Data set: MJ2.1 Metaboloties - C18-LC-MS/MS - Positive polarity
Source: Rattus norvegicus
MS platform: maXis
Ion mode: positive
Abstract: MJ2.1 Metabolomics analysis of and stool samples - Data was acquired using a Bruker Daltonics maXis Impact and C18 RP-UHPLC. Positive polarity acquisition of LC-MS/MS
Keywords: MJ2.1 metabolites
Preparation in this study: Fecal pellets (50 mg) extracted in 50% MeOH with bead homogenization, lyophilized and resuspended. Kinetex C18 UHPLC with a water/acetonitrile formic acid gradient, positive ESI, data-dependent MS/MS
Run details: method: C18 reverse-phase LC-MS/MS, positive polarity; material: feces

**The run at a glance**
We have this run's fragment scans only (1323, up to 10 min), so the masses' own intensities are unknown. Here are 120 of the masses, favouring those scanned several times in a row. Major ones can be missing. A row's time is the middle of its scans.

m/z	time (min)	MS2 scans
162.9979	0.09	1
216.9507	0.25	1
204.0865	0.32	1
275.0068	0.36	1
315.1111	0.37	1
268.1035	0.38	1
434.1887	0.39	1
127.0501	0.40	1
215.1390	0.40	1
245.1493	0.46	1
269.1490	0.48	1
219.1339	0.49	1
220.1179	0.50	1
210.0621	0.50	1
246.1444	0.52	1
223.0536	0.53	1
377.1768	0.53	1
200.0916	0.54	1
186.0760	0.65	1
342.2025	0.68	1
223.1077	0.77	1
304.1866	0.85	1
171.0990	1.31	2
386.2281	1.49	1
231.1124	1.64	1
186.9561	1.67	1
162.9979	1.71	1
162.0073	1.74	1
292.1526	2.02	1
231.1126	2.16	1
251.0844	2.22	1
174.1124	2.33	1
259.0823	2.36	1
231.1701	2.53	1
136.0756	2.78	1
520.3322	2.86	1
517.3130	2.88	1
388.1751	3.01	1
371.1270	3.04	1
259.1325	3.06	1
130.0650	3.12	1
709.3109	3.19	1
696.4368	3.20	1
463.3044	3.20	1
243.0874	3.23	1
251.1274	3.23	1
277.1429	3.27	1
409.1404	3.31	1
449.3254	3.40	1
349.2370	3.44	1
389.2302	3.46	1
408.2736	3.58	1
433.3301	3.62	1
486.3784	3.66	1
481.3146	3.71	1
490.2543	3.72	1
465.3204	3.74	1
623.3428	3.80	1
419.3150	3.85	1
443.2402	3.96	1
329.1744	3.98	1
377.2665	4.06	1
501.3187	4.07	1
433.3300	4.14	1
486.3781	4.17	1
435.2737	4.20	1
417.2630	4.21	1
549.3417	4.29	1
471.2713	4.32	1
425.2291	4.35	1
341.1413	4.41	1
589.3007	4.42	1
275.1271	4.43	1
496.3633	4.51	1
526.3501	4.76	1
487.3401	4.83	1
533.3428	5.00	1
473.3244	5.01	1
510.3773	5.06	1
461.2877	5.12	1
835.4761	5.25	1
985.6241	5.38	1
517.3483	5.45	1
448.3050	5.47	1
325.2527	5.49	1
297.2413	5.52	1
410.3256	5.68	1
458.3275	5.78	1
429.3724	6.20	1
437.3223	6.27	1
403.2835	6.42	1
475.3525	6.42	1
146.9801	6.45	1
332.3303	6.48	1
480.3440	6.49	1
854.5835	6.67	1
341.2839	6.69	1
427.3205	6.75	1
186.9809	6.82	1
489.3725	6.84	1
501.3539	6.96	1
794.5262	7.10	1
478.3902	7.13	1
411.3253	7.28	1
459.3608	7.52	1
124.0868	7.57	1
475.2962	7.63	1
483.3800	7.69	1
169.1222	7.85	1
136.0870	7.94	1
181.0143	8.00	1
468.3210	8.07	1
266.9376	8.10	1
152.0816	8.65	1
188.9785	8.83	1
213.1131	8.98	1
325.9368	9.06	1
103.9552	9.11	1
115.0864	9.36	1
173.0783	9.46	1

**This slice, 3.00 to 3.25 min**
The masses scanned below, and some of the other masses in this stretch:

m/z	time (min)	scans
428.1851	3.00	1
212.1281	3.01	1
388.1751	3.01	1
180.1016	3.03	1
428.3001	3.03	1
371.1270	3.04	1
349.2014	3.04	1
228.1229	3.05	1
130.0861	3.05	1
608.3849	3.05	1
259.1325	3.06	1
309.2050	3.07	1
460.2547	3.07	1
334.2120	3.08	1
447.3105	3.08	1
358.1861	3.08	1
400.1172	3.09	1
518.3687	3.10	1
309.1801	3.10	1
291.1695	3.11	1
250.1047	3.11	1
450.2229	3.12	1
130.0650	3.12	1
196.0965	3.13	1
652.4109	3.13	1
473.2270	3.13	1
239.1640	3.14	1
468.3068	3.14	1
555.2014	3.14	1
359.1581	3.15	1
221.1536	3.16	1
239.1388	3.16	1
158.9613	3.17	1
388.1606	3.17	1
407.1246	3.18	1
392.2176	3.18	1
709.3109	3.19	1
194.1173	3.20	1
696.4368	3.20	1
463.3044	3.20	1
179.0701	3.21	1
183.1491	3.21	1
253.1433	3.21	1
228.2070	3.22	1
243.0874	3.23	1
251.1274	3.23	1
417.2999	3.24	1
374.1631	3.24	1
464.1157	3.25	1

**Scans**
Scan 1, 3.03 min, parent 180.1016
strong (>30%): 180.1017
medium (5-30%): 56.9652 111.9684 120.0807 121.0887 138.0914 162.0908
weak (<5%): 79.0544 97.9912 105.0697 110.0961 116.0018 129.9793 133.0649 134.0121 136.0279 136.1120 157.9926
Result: Ion formula C10H14NO2+; adduct and structure open. Possibly formed in the source. Confidence 0.99.
Peaks:
- 79.0544 = C6H7+
- 105.0697 = C8H9+
- 110.0961 = C7H12N+
- 120.0807 = C8H10N+
- 121.0887 = C8H11N+•
- 133.0649 = C9H9O+
- 136.1120 = C9H14N+
- 138.0914 = C8H12NO+
- 162.0908 = C10H12NO+
- 180.1017 = C10H14NO2+ (precursor)

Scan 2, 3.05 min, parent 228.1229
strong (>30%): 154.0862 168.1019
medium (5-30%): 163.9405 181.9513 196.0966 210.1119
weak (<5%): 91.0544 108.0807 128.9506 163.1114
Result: Ion formula C11H18NO4+; adduct and structure open. Confidence 1.00.
Peaks:
- 154.0862 = C8H12NO2+
- 168.1019 = C9H14NO2+
- 196.0966 = C10H14NO3+
- 210.1119 = C11H16NO3+

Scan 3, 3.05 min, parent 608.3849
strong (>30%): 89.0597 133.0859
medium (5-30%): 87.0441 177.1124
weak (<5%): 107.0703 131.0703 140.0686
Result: [M+NH4]+ of C26H54O14: HO-PEG13-OH, OCCOCCOCCOCCOCCOCCOCCOCCOCCOCCOCCOCCOCCO. Confidence 0.97. Likely class: Organooxygen compounds.
Structure candidates for C26H54O14 [M+NH4]+, most likely first:
- HO-PEG13-OH, OCCOCCOCCOCCOCCOCCOCCOCCOCCOCCOCCOCCOCCO, p=97%
- not listed, p=3%
Peaks:
- 87.0441 = C4H7O2+
- 89.0597 = C4H9O2+ (piece *CCOCCO)
- 133.0859 = C6H13O3+ (piece *CCOCCOCCO)
- 177.1124 = C8H17O4+ (piece *CCOCCOCCOCCO)

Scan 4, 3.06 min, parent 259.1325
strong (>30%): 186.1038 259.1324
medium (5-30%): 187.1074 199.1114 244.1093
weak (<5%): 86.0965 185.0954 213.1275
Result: Ion formula C16H19O3+; adduct and structure open. Confidence 0.99.
Peaks:
- 186.1038 = C13H14O+•
- 199.1114 = C14H15O+
- 259.1324 = C16H19O3+ (precursor)

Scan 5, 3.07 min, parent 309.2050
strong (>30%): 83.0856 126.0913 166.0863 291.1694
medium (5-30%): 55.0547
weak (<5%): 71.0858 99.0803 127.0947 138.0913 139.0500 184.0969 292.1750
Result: Small ions: 83.0856 C6H11+, 55.0547 C4H7+.

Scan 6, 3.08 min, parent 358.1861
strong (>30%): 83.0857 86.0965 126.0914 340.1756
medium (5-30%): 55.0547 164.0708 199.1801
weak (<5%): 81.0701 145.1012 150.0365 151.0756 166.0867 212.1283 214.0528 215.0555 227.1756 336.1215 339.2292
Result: The ion is best explained as C17H28NO7+.
Peaks:
- 55.0547 = C4H7+
- 83.0857 = C6H11+
- 86.0965 = C5H12N+
- 126.0914 = C7H12NO+
- 164.0708 = C9H10NO2+
- 166.0867 = C9H12NO2+
- 212.1283 = C11H18NO3+
- 340.1756 = C17H26NO6+

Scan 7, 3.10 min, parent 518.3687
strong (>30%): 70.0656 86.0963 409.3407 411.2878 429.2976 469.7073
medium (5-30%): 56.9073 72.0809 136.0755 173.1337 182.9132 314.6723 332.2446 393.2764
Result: Ion formula probably C27H52NO8+.

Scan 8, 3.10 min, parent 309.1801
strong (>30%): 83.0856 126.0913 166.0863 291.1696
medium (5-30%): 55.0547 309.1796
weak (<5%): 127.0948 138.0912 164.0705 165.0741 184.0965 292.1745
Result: C16H25N2O4+ fits the precursor's mass; [M+H]+ of C16H24N2O4. Structure not assigned.
Peaks:
- 55.0547 = C4H7+
- 83.0856 = C6H11+
- 126.0913 = C7H12NO+
- 166.0863 = C9H12NO2+
- 291.1696 = C16H23N2O3+
- 309.1796 = C16H25N2O4+ (precursor)

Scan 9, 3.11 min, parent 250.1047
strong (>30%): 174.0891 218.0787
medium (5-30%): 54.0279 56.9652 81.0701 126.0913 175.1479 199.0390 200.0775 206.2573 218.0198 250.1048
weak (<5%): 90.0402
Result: Ion C11H17NNaO4+, likely [M+Na]+ of C11H17NO4; structure open. Confidence 0.94.
Peaks:
- 81.0701 = C6H9+
- 126.0913 = C7H12NO+
- 174.0891 = C9H13NNaO+
- 218.0787 = C10H13NNaO3+
- 250.1048 = C11H17NNaO4+ (precursor)

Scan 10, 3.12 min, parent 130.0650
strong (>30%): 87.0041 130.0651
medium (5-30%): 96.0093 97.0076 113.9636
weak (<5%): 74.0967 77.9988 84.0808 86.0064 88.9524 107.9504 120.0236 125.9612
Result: Ion formula C9H8N+; adduct and structure open. Possibly formed in the source. Some main peaks are unassigned, so the spectrum may be mixed.

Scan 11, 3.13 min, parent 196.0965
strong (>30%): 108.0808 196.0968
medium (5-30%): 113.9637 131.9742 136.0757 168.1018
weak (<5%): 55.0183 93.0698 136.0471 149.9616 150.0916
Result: Ion C10H14NO3+, likely [M+H]+ of C10H13NO3; structure open. Confidence 0.91.
Structure candidates for C10H13NO3 [M+H]+, most likely first:
- 3-(5-formyl-2,4-dimethyl-1H-pyrrol-3-yl)propanoic acid, Cc1[nH]c(C=O)c(C)c1CCC(=O)O, p=47%
- 3-(2-formyl-4,5-dimethyl-1H-pyrrol-3-yl)propanoic acid, Cc1[nH]c(C=O)c(CCC(=O)O)c1C, p=4%
- 3-(4-ethyl-5-formyl-1H-pyrrol-3-yl)propanoic acid, CCc1c(CCC(=O)O)c[nH]c1C=O, p=3%
- 3-(3-formyl-2,4-dimethylpyrrol-1-yl)propanoic acid, Cc1cn(CCC(=O)O)c(C)c1C=O, p=3%
- not listed, p=43%
Peaks:
- 108.0808 = C7H10N+
- 136.0757 = C8H10NO+
- 150.0916 = C9H12NO+
- 168.1018 = C9H14NO2+
- 196.0968 = C10H14NO3+ (precursor)

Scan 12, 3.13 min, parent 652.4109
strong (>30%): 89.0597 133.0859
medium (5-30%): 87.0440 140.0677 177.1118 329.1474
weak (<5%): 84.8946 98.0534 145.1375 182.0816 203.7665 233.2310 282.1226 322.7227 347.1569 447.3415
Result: Ion formula probably C28H62NO15+. Confidence 0.90. Likely class: Organooxygen compounds.
Peaks:
- 87.0440 = C4H7O2+
- 89.0597 = C4H9O2+
- 133.0859 = C6H13O3+
- 177.1118 = C8H17O4+
- 329.1474 = C15H23NO7+•

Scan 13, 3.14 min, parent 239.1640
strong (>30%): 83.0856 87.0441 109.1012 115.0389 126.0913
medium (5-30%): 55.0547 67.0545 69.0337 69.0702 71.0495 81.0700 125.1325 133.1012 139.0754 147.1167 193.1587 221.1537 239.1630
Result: Ion formula C14H23O3+; adduct and structure open. Confidence 0.98.
Peaks:
- 55.0547 = C4H7+
- 67.0545 = C5H7+
- 69.0337 = C4H5O+
- 69.0702 = C5H9+
- 71.0495 = C4H7O+
- 81.0700 = C6H9+
- 83.0856 = C6H11+
- 87.0441 = C4H7O2+
- 109.1012 = C8H13+
- 115.0389 = C5H7O3+
- 125.1325 = C9H17+
- 133.1012 = C10H13+
- 139.0754 = C8H11O2+
- 147.1167 = C11H15+
- 193.1587 = C13H21O+
- 221.1537 = C14H21O2+
- 239.1630 = C14H23O3+ (precursor)

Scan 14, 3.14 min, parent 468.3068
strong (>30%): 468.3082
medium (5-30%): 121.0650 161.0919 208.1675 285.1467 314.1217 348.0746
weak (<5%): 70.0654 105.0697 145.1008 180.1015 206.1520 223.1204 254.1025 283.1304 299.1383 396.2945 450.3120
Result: Ion formula probably C27H43NNaO4+. Another ion of the same compound would help confirm this. Confidence 0.73.
Peaks:
- 70.0654 = C4H8N+
- 105.0697 = C8H9+
- 121.0650 = C8H9O+
- 145.1008 = C11H13+
- 180.1015 = C10H14NO2+
- 206.1520 = C11H21NNaO+
- 208.1675 = C11H23NNaO+
- 223.1204 = C12H17NO3+•
- 283.1304 = C16H20NaO3+
- 285.1467 = C16H22NaO3+
- 468.3082 = C27H43NNaO4+ (precursor)

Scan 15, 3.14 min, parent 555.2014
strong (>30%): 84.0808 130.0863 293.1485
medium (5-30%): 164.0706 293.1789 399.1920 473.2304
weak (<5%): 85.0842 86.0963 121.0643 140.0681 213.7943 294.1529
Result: Small ions: 130.0863 C6H12NO2+, 84.0808 C5H10N+.

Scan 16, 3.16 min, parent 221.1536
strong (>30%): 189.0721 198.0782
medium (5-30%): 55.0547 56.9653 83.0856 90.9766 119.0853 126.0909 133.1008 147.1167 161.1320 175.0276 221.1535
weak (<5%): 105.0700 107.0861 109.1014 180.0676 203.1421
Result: Ion formula C14H21O2+; adduct and structure open. Some main peaks are unassigned, so the spectrum may be mixed.

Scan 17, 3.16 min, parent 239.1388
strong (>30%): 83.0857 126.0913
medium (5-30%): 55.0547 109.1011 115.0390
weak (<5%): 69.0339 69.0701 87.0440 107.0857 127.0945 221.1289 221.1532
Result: Ion formula probably C12H19N2O3+. Confidence 0.82.
Peaks:
- 55.0547 = C4H7+
- 83.0857 = C6H11+
- 87.0440 = C4H7O2+
- 109.1011 = C8H13+
- 115.0390 = C5H7O3+
- 126.0913 = C7H12NO+

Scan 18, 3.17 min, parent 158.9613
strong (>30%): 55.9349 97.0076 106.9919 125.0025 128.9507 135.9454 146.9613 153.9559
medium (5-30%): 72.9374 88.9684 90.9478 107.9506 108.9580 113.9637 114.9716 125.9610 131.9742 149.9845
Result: Reads as salt cluster ion. Confidence 0.80.

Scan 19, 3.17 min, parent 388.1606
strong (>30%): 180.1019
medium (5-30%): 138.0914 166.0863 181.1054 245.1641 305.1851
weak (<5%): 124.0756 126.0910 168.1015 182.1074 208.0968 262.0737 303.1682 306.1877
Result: Small ions: 138.0914 C8H12NO+. Formula candidates: C14H28N3NaO6P+, score 0.17.

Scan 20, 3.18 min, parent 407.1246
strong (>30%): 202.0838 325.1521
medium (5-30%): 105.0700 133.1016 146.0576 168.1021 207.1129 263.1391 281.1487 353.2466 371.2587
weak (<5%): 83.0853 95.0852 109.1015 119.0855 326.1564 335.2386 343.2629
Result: Small ions: 133.1016 C10H13+, 105.0700 C8H9+.

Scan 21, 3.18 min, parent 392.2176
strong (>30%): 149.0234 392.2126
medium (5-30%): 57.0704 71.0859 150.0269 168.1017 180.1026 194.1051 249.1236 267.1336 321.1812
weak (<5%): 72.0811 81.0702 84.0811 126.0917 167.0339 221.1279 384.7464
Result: Ion formula probably C20H30N3O5+. The call may need more than this one scan. Confidence 0.65.
Structure candidates for C20H29N3O5 [M+H]+, most likely first:
- Pro-Ile-Tyr, CCC(C)C(NC(=O)C1CCCN1)C(=O)NC(Cc1ccc(O)cc1)C(=O)O, p=13%
- Pro-Leu-Tyr, CC(C)CC(NC(=O)C1CCCN1)C(=O)NC(Cc1ccc(O)cc1)C(=O)O, p=3%
- not listed, p=84%
Peaks:
- 57.0704 = C4H9+
- 71.0859 = C5H11+
- 84.0811 = C5H10N+
- 149.0234 = C8H5O3+
- 167.0339 = C8H7O4+
- 168.1017 = C9H14NO2+
- 180.1026 = C10H14NO2+
- 194.1051 = C10H14N2O2+•
- 249.1236 = C13H17N2O3+
- 267.1336 = C13H19N2O4+
- 321.1812 = C17H25N2O4+

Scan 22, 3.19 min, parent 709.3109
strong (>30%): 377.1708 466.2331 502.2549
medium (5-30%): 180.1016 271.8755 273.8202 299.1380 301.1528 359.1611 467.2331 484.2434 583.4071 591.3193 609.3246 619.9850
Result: Formula candidates: C41H45N2O9+, score 0.10.

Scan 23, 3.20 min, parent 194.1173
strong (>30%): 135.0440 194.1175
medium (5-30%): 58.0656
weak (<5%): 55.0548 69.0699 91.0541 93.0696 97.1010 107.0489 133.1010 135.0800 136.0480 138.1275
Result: Tentatively (4-carboxyphenyl)methyl-trimethylazanium, C[N+](C)(C)Cc1ccc(C(=O)O)cc1 (C11H16NO2, [M]+). Confidence 0.56.
Structure candidates for C11H16NO2 [M]+, most likely first:
- (4-carboxyphenyl)methyl-trimethylazanium, C[N+](C)(C)Cc1ccc(C(=O)O)cc1, p=56%
- (3-carboxyphenyl)methyl-trimethylazanium, C[N+](C)(C)Cc1cccc(C(=O)O)c1, p=6%
- not listed, p=38%
Peaks:
- 58.0656 = C3H8N+
- 135.0440 = C8H7O2+
- 135.0800 = C9H11O+
- 194.1175 = C11H16NO2+ (precursor)

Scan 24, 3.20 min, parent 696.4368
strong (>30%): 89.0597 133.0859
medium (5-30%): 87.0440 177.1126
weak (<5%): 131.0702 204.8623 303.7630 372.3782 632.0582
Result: [M+NH4]+ of C30H62O16, probably HO-PEG15-OH, OCCOCCOCCOCCOCCOCCOCCOCCOCCOCCOCCOCCOCCOCCOCCO. Confidence 0.89. Likely class: Organooxygen compounds.
Structure candidates for C30H62O16 [M+NH4]+, most likely first:
- HO-PEG15-OH, OCCOCCOCCOCCOCCOCCOCCOCCOCCOCCOCCOCCOCCOCCOCCO, p=89%
- not listed, p=11%
Peaks:
- 87.0440 = C4H7O2+
- 89.0597 = C4H9O2+ (piece *CCOCCO)
- 133.0859 = C6H13O3+ (piece *CCOCCOCCO)
- 177.1126 = C8H17O4+ (piece *CCOCCOCCOCCO)

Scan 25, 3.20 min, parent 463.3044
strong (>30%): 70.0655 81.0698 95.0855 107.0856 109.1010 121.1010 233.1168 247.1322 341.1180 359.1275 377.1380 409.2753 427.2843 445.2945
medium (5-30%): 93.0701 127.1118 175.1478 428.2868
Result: Losses from the precursor: H2O to 445.2945, 2 H2O to 427.2843. Small ions: 127.1118 C8H15O+, 121.1010 C9H13+, 109.1010 C8H13+, 107.0856 C8H11+, 95.0855 C7H11+, 93.0701 C7H9+, 81.0698 C6H9+, 70.0655 C4H8N+.

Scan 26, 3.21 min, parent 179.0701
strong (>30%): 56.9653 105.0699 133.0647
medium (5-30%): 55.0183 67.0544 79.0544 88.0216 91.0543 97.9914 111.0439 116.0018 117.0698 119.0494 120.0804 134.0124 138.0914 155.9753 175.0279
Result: Ion C10H11O3+, likely [M+H]+ of C10H10O3; structure open. Confidence 0.81.
Peaks:
- 55.0183 = C3H3O+
- 67.0544 = C5H7+
- 79.0544 = C6H7+
- 91.0543 = C7H7+
- 105.0699 = C8H9+
- 111.0439 = C6H7O2+
- 117.0698 = C9H9+
- 119.0494 = C8H7O+
- 133.0647 = C9H9O+

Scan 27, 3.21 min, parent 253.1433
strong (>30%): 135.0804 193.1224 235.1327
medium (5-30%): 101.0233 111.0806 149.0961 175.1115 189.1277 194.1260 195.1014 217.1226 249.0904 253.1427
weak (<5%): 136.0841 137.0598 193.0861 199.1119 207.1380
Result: Ion C14H21O4+, likely [M+H]+ of C14H20O4; structure open. Confidence 0.90.
Peaks:
- 101.0233 = C4H5O3+
- 111.0806 = C7H11O+
- 135.0804 = C9H11O+
- 137.0598 = C8H9O2+
- 149.0961 = C10H13O+
- 175.1115 = C12H15O+
- 189.1277 = C13H17O+
- 193.0861 = C11H13O3+
- 193.1224 = C12H17O2+
- 195.1014 = C11H15O3+
- 199.1119 = C14H15O+
- 207.1380 = C13H19O2+
- 217.1226 = C14H17O2+
- 235.1327 = C14H19O3+
- 253.1427 = C14H21O4+ (precursor)

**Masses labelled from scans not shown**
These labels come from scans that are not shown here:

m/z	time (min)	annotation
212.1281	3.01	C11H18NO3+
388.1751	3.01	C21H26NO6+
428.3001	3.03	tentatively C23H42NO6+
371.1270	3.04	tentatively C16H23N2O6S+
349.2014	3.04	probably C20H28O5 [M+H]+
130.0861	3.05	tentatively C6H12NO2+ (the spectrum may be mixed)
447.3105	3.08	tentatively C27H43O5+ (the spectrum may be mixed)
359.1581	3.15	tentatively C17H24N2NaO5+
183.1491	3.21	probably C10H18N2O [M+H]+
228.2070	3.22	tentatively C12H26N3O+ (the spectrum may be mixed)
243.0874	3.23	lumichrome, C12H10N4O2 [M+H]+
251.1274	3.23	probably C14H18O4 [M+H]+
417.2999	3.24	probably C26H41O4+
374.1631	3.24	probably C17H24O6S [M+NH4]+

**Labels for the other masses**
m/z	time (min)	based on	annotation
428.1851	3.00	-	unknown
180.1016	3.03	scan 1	C10H14NO2+
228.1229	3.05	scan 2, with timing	probably [M+H]+ of the molecule that gives 250.1047 (C11H17NO4)
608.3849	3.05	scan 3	HO-PEG13-OH, C26H54O14 [M+NH4]+, usually a lab contaminant
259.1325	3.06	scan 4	C16H19O3+
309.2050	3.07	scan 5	unknown
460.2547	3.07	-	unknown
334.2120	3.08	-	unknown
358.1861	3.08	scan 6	C17H28NO7+
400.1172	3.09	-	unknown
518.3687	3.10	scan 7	tentatively C27H52NO8+
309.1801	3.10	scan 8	probably C16H24N2O4 [M+H]+
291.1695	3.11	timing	probably [M+H-H2O]+ of the molecule that gives 309.1801 (C16H24N2O4)
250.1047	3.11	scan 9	probably C11H17NO4 [M+Na]+
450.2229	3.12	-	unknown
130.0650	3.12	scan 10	probably C9H8N+ (the spectrum may be mixed)
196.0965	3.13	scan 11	probably C10H13NO3 [M+H]+
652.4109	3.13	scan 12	tentatively C28H62NO15+, in a PEG-type series, so probably a contaminant
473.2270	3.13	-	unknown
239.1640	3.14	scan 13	C14H23O3+
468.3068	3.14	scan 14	tentatively C27H43NNaO4+
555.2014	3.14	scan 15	unknown
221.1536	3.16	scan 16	probably C14H21O2+ (the spectrum may be mixed)
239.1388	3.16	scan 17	tentatively C12H19N2O3+
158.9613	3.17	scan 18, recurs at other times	probably a salt cluster ion (perhaps background, or a peak's tail)
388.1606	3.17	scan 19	unknown
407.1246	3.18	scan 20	unknown
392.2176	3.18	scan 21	tentatively C20H30N3O5+
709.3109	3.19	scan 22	unknown
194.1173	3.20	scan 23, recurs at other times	tentatively (4-carboxyphenyl)methyl-trimethylazanium, C11H16NO2 [M]+, usually a lab contaminant (perhaps background, or a peak's tail)
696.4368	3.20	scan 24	likely HO-PEG15-OH, C30H62O16 [M+NH4]+, usually a lab contaminant
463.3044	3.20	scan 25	unknown
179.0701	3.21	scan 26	probably C10H10O3 [M+H]+
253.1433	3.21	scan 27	probably C14H20O4 [M+H]+
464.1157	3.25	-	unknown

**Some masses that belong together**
- At 3.10 min, 2 masses probably come from one molecule, C16H24N2O4: 309.1801 [M+H]+ and 291.1695 [M+H-H2O]+.
- At 3.11 min, 2 masses probably come from one molecule, C11H17NO4: 250.1047 [M+Na]+ and 228.1229 [M+H]+.